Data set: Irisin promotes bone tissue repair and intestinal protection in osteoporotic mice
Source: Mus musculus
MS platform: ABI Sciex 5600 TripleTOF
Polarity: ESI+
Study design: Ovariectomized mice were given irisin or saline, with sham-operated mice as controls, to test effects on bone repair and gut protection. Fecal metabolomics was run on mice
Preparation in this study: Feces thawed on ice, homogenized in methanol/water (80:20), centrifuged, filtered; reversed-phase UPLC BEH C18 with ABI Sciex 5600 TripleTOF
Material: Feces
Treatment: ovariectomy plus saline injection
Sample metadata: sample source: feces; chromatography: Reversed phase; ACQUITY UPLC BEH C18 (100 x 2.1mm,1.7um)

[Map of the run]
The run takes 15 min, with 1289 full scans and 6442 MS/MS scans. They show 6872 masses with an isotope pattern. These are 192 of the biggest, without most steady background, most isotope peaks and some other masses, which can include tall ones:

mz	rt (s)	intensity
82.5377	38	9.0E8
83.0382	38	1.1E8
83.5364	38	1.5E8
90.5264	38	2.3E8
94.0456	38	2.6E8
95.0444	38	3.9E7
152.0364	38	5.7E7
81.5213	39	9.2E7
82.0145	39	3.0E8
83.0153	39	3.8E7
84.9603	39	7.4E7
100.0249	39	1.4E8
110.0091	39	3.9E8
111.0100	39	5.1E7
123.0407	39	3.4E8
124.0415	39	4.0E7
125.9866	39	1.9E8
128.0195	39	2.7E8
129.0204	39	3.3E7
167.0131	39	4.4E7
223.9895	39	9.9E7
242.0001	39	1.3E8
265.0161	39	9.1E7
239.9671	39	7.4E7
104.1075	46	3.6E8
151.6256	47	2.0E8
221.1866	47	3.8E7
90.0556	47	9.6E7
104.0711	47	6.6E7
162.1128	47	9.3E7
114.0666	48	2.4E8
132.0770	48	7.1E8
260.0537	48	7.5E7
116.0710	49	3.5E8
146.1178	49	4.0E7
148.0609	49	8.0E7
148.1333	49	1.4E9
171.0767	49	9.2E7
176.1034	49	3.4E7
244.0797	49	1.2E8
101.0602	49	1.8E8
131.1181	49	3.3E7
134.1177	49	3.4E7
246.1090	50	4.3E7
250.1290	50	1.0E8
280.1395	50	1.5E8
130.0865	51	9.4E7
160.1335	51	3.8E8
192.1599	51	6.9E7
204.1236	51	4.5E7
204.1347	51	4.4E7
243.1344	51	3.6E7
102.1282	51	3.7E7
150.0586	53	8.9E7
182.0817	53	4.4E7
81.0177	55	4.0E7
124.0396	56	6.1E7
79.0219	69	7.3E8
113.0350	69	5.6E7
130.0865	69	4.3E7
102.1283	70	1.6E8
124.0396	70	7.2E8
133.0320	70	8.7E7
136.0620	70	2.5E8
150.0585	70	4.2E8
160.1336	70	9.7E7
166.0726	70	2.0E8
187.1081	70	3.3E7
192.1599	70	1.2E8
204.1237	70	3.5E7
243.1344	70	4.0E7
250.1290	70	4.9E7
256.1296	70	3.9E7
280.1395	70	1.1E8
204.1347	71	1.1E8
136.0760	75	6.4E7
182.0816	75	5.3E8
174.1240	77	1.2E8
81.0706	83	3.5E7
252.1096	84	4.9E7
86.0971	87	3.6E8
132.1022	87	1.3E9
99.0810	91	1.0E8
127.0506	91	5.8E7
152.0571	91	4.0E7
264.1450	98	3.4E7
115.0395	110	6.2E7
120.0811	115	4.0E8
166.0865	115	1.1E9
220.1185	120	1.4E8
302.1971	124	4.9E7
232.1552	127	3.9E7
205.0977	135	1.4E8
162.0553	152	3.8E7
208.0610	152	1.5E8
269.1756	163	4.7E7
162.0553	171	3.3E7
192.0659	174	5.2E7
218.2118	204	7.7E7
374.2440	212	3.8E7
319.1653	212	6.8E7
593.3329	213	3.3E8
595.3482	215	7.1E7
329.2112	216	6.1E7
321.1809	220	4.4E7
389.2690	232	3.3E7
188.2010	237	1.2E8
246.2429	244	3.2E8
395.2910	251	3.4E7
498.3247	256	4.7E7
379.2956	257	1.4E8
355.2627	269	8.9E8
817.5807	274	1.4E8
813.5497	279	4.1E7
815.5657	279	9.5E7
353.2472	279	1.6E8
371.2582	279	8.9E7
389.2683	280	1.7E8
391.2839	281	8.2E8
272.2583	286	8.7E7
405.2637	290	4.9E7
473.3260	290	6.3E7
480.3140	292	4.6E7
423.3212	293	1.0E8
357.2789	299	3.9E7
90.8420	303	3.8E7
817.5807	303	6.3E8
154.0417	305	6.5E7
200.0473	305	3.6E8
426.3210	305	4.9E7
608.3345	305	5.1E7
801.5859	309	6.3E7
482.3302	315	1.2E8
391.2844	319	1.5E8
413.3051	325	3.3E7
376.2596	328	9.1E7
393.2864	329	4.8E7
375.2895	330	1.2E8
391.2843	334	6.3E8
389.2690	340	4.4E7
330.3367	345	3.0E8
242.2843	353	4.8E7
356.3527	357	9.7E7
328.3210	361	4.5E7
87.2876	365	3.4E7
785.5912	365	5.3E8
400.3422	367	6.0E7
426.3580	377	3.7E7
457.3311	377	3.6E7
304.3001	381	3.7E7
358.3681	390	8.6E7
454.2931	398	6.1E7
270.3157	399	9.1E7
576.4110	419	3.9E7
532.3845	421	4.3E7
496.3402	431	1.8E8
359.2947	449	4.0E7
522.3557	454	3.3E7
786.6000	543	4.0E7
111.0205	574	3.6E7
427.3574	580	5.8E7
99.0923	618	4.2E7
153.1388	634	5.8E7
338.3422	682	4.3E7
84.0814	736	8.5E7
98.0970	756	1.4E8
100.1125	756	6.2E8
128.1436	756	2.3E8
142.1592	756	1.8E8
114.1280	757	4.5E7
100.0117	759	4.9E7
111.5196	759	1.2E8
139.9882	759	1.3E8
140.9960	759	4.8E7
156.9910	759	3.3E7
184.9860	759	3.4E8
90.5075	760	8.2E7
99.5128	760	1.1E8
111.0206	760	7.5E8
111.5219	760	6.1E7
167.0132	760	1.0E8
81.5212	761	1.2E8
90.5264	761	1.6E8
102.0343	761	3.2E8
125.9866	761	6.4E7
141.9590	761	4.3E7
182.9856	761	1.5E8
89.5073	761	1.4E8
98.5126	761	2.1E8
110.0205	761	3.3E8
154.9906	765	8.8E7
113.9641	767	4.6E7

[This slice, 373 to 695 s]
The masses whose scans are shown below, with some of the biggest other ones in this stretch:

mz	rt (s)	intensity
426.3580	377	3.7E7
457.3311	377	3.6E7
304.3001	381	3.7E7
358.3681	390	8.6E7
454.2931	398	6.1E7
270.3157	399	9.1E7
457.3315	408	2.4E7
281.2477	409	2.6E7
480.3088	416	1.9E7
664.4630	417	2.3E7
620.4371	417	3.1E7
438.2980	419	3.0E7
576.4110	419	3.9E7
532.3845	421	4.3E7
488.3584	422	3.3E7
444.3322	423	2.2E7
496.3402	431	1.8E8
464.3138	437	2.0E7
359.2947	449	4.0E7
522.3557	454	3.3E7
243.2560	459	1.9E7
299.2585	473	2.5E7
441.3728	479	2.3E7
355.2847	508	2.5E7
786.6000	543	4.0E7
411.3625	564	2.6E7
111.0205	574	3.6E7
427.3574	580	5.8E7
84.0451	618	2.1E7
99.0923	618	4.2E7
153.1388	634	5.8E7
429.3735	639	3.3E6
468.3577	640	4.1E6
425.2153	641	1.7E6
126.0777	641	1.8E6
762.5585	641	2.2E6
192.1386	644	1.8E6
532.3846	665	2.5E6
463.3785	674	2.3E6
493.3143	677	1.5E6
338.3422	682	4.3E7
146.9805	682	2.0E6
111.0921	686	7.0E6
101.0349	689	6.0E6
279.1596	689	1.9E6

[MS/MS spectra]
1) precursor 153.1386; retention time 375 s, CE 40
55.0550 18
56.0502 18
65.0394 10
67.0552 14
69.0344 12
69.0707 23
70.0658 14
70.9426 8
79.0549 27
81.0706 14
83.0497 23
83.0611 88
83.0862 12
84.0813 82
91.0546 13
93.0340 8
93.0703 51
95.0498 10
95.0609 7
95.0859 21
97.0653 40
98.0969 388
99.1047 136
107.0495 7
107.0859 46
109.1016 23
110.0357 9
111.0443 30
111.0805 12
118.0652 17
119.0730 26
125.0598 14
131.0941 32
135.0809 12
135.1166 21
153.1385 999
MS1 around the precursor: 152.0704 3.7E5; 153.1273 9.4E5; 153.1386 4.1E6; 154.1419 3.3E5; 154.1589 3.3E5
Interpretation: Ion formula C9H17N2+; adduct and structure open.
Peak assignments: 55.0550: C4H7+ loss of C5H10N2; 56.0502: C3H6N+ loss of C6H11N; 69.0707: C5H9+ loss of C4H8N2; 79.0549: C6H7+ loss of C3H10N2; 83.0611: C4H7N2+ loss of C5H10; 84.0813: C5H10N+ loss of C4H7N; 93.0703: C7H9+ loss of C2H8N2; 95.0859: C7H11+ loss of C2H6N2; 98.0969: C6H12N+ loss of C3H5N; 107.0859: C8H11+ loss of CH6N2; 109.1016: C8H13+ loss of CH4N2; 153.1385: precursor

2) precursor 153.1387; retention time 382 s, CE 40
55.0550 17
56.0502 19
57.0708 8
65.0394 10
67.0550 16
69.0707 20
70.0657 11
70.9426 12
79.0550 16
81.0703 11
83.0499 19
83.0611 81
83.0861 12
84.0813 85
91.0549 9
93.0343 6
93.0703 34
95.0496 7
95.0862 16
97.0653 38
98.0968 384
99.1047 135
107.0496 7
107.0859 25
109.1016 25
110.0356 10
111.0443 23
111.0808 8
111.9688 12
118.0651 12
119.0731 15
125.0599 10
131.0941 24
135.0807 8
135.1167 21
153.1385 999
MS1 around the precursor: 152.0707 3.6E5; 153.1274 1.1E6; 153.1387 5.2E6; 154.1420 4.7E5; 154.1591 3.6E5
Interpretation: Ion formula C9H17N2+; adduct and structure open.
Peak assignments: 55.0550: C4H7+ loss of C5H10N2; 56.0502: C3H6N+ loss of C6H11N; 67.0550: C5H7+ loss of C4H10N2; 69.0707: C5H9+ loss of C4H8N2; 79.0550: C6H7+ loss of C3H10N2; 83.0611: C4H7N2+ loss of C5H10; 84.0813: C5H10N+ loss of C4H7N; 93.0703: C7H9+ loss of C2H8N2; 95.0862: C7H11+ loss of C2H6N2; 98.0968: C6H12N+ loss of C3H5N; 107.0859: C8H11+ loss of CH6N2; 109.1016: C8H13+ loss of CH4N2; 153.1385: precursor

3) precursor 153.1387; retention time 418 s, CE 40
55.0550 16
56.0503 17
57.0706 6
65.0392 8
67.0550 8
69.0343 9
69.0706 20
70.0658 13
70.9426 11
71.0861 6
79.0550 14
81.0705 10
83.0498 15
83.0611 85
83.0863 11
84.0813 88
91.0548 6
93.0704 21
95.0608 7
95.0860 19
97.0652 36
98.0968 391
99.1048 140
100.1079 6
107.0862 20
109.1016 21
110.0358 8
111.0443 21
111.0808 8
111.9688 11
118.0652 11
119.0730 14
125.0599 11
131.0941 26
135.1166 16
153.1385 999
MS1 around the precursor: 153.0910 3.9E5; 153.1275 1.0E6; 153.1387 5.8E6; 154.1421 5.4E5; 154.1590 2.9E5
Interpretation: Ion formula C9H17N2+; adduct and structure open.
Peak assignments: 55.0550: C4H7+ loss of C5H10N2; 56.0503: C3H6N+ loss of C6H11N; 69.0706: C5H9+ loss of C4H8N2; 83.0611: C4H7N2+ loss of C5H10; 84.0813: C5H10N+ loss of C4H7N; 93.0704: C7H9+ loss of C2H8N2; 95.0860: C7H11+ loss of C2H6N2; 98.0968: C6H12N+ loss of C3H5N; 107.0862: C8H11+ loss of CH6N2; 109.1016: C8H13+ loss of CH4N2; 153.1385: precursor

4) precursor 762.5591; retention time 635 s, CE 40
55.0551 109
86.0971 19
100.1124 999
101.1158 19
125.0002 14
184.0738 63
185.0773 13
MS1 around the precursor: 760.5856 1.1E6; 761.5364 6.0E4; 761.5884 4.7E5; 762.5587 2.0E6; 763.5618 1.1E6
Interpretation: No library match. No formula scored well. Small ions: 100.1124 C6H14N+, 55.0551 C4H7+.

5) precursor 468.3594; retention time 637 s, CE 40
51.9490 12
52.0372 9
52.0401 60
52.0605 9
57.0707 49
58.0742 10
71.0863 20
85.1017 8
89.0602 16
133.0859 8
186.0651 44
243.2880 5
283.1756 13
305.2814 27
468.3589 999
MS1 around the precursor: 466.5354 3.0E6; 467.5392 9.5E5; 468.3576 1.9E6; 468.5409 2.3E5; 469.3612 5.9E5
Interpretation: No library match. No formula scored well. Small ions: 89.0602 C4H9O2+, 85.1017 C6H13+, 71.0863 C5H11+, 57.0707 C4H9+. Possible markers: 89.0602 (polyethylene glycol unit).

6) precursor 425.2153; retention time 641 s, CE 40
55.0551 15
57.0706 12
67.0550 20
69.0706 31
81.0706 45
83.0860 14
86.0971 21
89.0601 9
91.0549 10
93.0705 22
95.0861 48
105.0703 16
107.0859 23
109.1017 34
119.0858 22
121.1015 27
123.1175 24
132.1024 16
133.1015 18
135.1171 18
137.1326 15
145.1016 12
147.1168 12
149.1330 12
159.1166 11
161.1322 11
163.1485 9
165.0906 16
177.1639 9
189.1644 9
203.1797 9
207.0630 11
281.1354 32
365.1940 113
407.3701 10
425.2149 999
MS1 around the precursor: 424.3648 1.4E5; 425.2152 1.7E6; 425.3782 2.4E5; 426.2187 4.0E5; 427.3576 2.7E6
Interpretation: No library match. No formula scored well. Precursor loses C2H4O2 to 365.1940. Small ions: 163.1485 C12H19+, 149.1330 C11H17+, 147.1168 C11H15+, 145.1016 C11H13+, 137.1326 C10H17+, 135.1171 C10H15+, 133.1015 C10H13+, 132.1024 C6H14NO2+, 123.1175 C9H15+, 121.1015 C9H13+, 119.0858 C9H11+, 109.1017 C8H13+, 107.0859 C8H11+, 105.0703 C8H9+, 95.0861 C7H11+, 93.0705 C7H9+, 91.0549 C7H7+, 89.0601 C4H9O2+, 86.0971 C5H12N+, 83.0860 C6H11+, 81.0706 C6H9+, 69.0706 C5H9+, 67.0550 C5H7+, 57.0706 C4H9+, 55.0551 C4H7+. Possible markers: 86.0971 (leucine or isoleucine immonium).

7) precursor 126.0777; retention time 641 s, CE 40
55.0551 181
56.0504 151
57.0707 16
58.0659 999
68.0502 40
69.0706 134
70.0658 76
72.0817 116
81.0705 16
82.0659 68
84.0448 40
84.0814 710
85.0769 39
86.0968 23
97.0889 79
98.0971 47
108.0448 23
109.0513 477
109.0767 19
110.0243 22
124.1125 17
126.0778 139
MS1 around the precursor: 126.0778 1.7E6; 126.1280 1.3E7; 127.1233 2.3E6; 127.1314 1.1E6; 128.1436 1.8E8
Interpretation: Ion C4H8N5+, likely [M+H]+ of C4H7N5; structure open. The spectrum may be mixed.
Peak assignments: 109.0513: C4H5N4+ loss of NH3; 126.0778: precursor
Chance of each structure for C4H7N5 [M+H]+: 2-(1H-imidazol-5-yl)guanidine, NC(N)=Nc1cnc[nH]1: 16%; 2,4,6-Triaminopyrimidine, Nc1cc(N)nc(N)n1: 10%; 4-amino-1H-imidazole-5-carboximidamide, N=C(N)c1[nH]cnc1N: 4%; none of these: 70%

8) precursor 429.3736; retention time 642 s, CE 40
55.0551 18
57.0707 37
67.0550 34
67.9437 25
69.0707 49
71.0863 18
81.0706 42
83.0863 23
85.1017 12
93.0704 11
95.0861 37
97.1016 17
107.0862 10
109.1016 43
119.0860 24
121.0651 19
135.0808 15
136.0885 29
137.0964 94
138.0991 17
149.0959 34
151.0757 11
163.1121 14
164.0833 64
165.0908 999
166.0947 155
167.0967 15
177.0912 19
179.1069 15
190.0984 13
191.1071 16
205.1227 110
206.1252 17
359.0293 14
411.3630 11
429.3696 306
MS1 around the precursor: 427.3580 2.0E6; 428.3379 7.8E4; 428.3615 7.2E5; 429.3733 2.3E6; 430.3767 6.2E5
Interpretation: Ion C29H49O2+, likely [M+H]+ of C29H48O2; structure open. Class: Prenol lipids.
Peak assignments: 69.0707: C5H9+; 81.0706: C6H9+; 109.1016: C8H13+; 137.0964: C9H13O+; 165.0908: C10H13O2+; 205.1227: C13H17O2+; 429.3696: precursor
Chance of each structure for C29H48O2 [M+H]+: Cc1c(C)c2c(c(C)c1O)CCC(C)(C=CCC(C)CCCC(C)CCCC(C)C)O2: 19%; Cc1c(C)c2c(c(C)c1O)CCC(C)(CCCC(C)CCCC(C)CCC1CC1C)O2: 5%; C=C(C)C(CCC(C)CCCC(C)C)CCC1(C)CCc2c(C)c(O)c(C)c(C)c2O1: 4%; CCCCCCCCCCCCCC=CCC1(C)CCc2c(C)c(O)c(C)c(C)c2O1: 3%; none of these: 69%

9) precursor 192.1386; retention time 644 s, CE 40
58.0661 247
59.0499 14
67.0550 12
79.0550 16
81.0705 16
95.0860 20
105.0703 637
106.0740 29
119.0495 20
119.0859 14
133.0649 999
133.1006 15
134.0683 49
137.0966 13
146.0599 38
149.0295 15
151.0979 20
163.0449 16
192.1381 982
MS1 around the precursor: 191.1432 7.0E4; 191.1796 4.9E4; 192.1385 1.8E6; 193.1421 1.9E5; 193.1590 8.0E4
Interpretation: Tentatively (4-acetylphenyl)methyl-trimethylazanium, CC(=O)c1ccc(C[N+](C)(C)C)cc1 or a related isomer (C12H18NO, [M]+).
Peak assignments: 58.0661: C3H8N+; 105.0703: C8H9+ loss of C4H9NO; 133.0649: C9H9O+ loss of C3H9N; 192.1381: precursor
Chance of each structure for C12H18NO [M]+: (4-acetylphenyl)methyl-trimethylazanium, CC(=O)c1ccc(C[N+](C)(C)C)cc1: 43%; none of these: 57%

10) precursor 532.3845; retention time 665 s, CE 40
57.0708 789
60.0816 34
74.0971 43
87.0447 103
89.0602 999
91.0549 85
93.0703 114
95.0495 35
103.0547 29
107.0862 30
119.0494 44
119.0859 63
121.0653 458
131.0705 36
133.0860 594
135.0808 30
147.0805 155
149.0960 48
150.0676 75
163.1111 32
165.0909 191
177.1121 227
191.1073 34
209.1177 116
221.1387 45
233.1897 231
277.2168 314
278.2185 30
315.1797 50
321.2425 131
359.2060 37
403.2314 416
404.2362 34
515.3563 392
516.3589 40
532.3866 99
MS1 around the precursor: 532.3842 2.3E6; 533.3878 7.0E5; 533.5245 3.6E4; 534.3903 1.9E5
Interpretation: Tentatively CC(C)(C)CC(C)(C)c1ccc(OCCOCCOCCOCCOCCOCCOCCO)cc1 or a related isomer (C28H50O8, [M+NH4]+).
Peak assignments: 57.0708: C4H9+; 87.0447: C4H7O2+; 91.0549: C7H7+; 93.0703: C7H9+; 119.0494: C8H7O+; 119.0859: C9H11+; 121.0653: C8H9O+; 147.0805: C10H11O+; 149.0960: C10H13O+; 165.0909: C10H13O2+; 209.1177: C12H17O3+; 277.2168: C18H29O2+; 532.3866: precursor
Chance of each structure for C28H50O8 [M+NH4]+: CC(C)(C)CC(C)(C)c1ccc(OCCOCCOCCOCCOCCOCCOCCO)cc1: 44%; none of these: 56%

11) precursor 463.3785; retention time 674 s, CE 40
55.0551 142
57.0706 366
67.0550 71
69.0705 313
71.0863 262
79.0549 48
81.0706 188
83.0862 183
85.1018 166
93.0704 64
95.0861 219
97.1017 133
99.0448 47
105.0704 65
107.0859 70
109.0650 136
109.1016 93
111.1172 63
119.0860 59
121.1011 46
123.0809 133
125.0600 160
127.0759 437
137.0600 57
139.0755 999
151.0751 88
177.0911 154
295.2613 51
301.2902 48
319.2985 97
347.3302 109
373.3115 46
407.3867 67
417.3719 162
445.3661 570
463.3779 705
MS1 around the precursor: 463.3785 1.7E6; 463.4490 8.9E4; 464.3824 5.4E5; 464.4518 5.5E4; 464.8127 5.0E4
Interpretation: Ion C29H51O4+, likely [M+H]+ of C29H50O4; structure open.
Peak assignments: 55.0551: C4H7+; 57.0706: C4H9+; 67.0550: C5H7+; 69.0705: C5H9+; 71.0863: C5H11+; 79.0549: C6H7+; 81.0706: C6H9+; 83.0862: C6H11+; 85.1018: C6H13+; 93.0704: C7H9+; 95.0861: C7H11+; 97.1017: C7H13+; 99.0448: C5H7O2+; 105.0704: C8H9+; 107.0859: C8H11+; 109.0650: C7H9O+; 109.1016: C8H13+; 111.1172: C8H15+; 119.0860: C9H11+; 121.1011: C9H13+; 123.0809: C8H11O+; 125.0600: C7H9O2+; 127.0759: C7H11O2+; 137.0600: C8H9O2+; 139.0755: C8H11O2+; 151.0751: C9H11O2+; 177.0911: C11H13O2+; 301.2902: C22H37+; 373.3115: C25H41O2+ loss of C4H10O2; 463.3779: precursor
Chance of each structure for C29H50O4 [M+H]+: Alpha-Tocospiro A, CC(=O)C1(O)C(C)=C(C)C(=O)C12CCC(C)(CCCC(C)CCCC(C)CCCC(C)C)O2: 15%; CC(=O)C12OC(C)(CCCC(C)CCCC(C)CCCC(C)C)CCC1(O)C(=O)C(C)=C2C: 9%; CC1=C(CCC(C)(O)CCCC(C)CCCC(C)CCCC(C)C)C(=O)C2(C)OC2(C)C1=O: 5%; CC1=C(C)C(=O)C2(C)OC(C)(CCCC(C)CCCC(C)CCCC(C)C)CCC2(O)C1=O: 4%; CC1=C(C)C(=O)C2(CCC(C)(O)CCCC(C)CCCC(C)CCCC(C)C)OC2(C)C1=O: 4%; none of these: 63%

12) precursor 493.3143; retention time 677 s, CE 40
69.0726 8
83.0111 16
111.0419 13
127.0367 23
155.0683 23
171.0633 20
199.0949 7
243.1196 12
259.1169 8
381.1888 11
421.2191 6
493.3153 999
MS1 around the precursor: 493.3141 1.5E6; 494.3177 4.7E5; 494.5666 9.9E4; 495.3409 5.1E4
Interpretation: Tentatively CC(C)(C)CC(C)(C)c1ccc(OCCOCCOCCOCCOCCOCCO)cc1 or a related isomer (C26H46O7, [M+Na]+). Class: Benzene and substituted derivatives.
Peak assignments: 83.0111: C2H4NaO2+; 111.0419: C4H8NaO2+; 127.0367: C4H8NaO3+; 155.0683: C6H12NaO3+; 171.0633: C6H12NaO4+; 199.0949: C8H16NaO4+; 259.1169: C10H20NaO6+; 381.1888: C18H30NaO7+; 493.3153: precursor
Chance of each structure for C26H46O7 [M+Na]+: CC(C)(C)CC(C)(C)c1ccc(OCCOCCOCCOCCOCCOCCO)cc1: 43%; none of these: 57%

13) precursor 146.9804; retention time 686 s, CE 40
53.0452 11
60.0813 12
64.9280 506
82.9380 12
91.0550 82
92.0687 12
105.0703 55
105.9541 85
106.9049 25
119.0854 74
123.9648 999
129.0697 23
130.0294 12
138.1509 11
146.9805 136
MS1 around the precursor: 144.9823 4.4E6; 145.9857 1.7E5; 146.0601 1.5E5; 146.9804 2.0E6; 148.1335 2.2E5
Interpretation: Likely inorganic or metal-containing ion.

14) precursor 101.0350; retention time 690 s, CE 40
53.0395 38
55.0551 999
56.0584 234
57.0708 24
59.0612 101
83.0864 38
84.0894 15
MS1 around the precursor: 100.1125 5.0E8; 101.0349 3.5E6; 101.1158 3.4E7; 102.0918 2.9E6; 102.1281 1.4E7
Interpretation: Tentative composition C3H5N2O2+. The spectrum may be mixed.

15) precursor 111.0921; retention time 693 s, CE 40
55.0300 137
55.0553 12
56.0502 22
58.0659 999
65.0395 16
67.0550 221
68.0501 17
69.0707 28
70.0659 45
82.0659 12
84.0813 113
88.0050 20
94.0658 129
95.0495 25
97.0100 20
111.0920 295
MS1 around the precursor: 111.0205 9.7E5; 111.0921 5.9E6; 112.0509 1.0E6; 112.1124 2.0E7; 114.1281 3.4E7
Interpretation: Ion formula C6H11N2+; adduct and structure open.
Peak assignments: 55.0300: C2H3N2+ loss of C4H8; 58.0659: C3H8N+ loss of C3H3N; 67.0550: C5H7+ loss of CH4N2; 70.0659: C4H8N+ loss of C2H3N; 84.0813: C5H10N+ loss of HCN; 94.0658: C6H8N+ loss of NH3; 111.0920: precursor

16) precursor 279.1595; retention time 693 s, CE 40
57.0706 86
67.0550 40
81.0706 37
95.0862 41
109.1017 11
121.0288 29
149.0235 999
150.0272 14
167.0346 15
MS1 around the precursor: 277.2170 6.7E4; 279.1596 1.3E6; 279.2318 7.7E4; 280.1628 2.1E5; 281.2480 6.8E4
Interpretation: Tentatively Dibutyl phthalate, CCCCOC(=O)c1ccccc1C(=O)OCCCC or a related isomer (C16H22O4, [M+H]+).
Peak assignments: 57.0706: C4H9+; 67.0550: C5H7+; 95.0862: C7H11+; 149.0235: C8H5O3+

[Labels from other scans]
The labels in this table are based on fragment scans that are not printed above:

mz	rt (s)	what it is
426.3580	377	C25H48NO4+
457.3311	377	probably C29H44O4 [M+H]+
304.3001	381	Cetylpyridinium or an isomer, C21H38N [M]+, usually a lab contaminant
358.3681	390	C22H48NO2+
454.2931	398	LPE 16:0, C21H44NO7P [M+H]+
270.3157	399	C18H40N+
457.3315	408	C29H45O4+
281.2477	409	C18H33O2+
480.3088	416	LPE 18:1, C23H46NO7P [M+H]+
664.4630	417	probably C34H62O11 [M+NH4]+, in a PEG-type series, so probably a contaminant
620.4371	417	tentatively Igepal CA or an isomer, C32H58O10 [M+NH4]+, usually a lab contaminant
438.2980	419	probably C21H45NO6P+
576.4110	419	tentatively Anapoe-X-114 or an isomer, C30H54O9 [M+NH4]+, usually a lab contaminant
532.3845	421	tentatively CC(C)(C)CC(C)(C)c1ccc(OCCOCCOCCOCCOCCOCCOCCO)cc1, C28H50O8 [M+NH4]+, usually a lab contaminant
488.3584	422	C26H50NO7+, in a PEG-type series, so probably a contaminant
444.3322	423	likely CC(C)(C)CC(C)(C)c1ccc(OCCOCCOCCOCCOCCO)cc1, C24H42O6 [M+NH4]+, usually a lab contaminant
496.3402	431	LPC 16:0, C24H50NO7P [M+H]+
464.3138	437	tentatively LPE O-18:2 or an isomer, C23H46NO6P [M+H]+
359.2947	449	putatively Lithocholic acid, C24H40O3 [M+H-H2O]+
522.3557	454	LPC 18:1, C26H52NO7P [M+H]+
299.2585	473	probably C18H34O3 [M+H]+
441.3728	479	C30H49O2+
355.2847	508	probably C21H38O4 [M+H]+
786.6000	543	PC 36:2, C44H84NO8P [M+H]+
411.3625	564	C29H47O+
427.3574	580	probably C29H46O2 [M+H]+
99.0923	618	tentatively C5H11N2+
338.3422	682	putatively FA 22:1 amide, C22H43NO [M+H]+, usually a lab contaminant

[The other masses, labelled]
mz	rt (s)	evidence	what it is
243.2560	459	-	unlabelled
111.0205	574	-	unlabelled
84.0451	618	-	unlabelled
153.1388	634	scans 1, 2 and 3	C9H17N2+
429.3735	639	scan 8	probably C29H48O2 [M+H]+
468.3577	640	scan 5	unlabelled
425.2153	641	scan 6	unlabelled
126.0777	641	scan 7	probably C4H7N5 [M+H]+ (the spectrum may be mixed)
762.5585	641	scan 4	unlabelled
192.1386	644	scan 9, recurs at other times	tentatively (4-acetylphenyl)methyl-trimethylazanium or an isomer, C12H18NO [M]+ (perhaps background, or a peak's tail)
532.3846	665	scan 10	tentatively CC(C)(C)CC(C)(C)c1ccc(OCCOCCOCCOCCOCCOCCOCCO)cc1 or an isomer, C28H50O8 [M+NH4]+, usually a lab contaminant
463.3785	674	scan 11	probably C29H50O4 [M+H]+
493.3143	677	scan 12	tentatively CC(C)(C)CC(C)(C)c1ccc(OCCOCCOCCOCCOCCOCCO)cc1 or an isomer, C26H46O7 [M+Na]+, usually a lab contaminant
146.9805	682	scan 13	probably an inorganic or metal-containing ion
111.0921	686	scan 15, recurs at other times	C6H11N2+ (perhaps background, or a peak's tail)
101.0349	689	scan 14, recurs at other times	tentatively C3H5N2O2+ (the spectrum may be mixed) (perhaps background, or a peak's tail)
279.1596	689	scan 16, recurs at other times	tentatively Dibutyl phthalate or an isomer, C16H22O4 [M+H]+, usually a lab contaminant (perhaps background, or a peak's tail)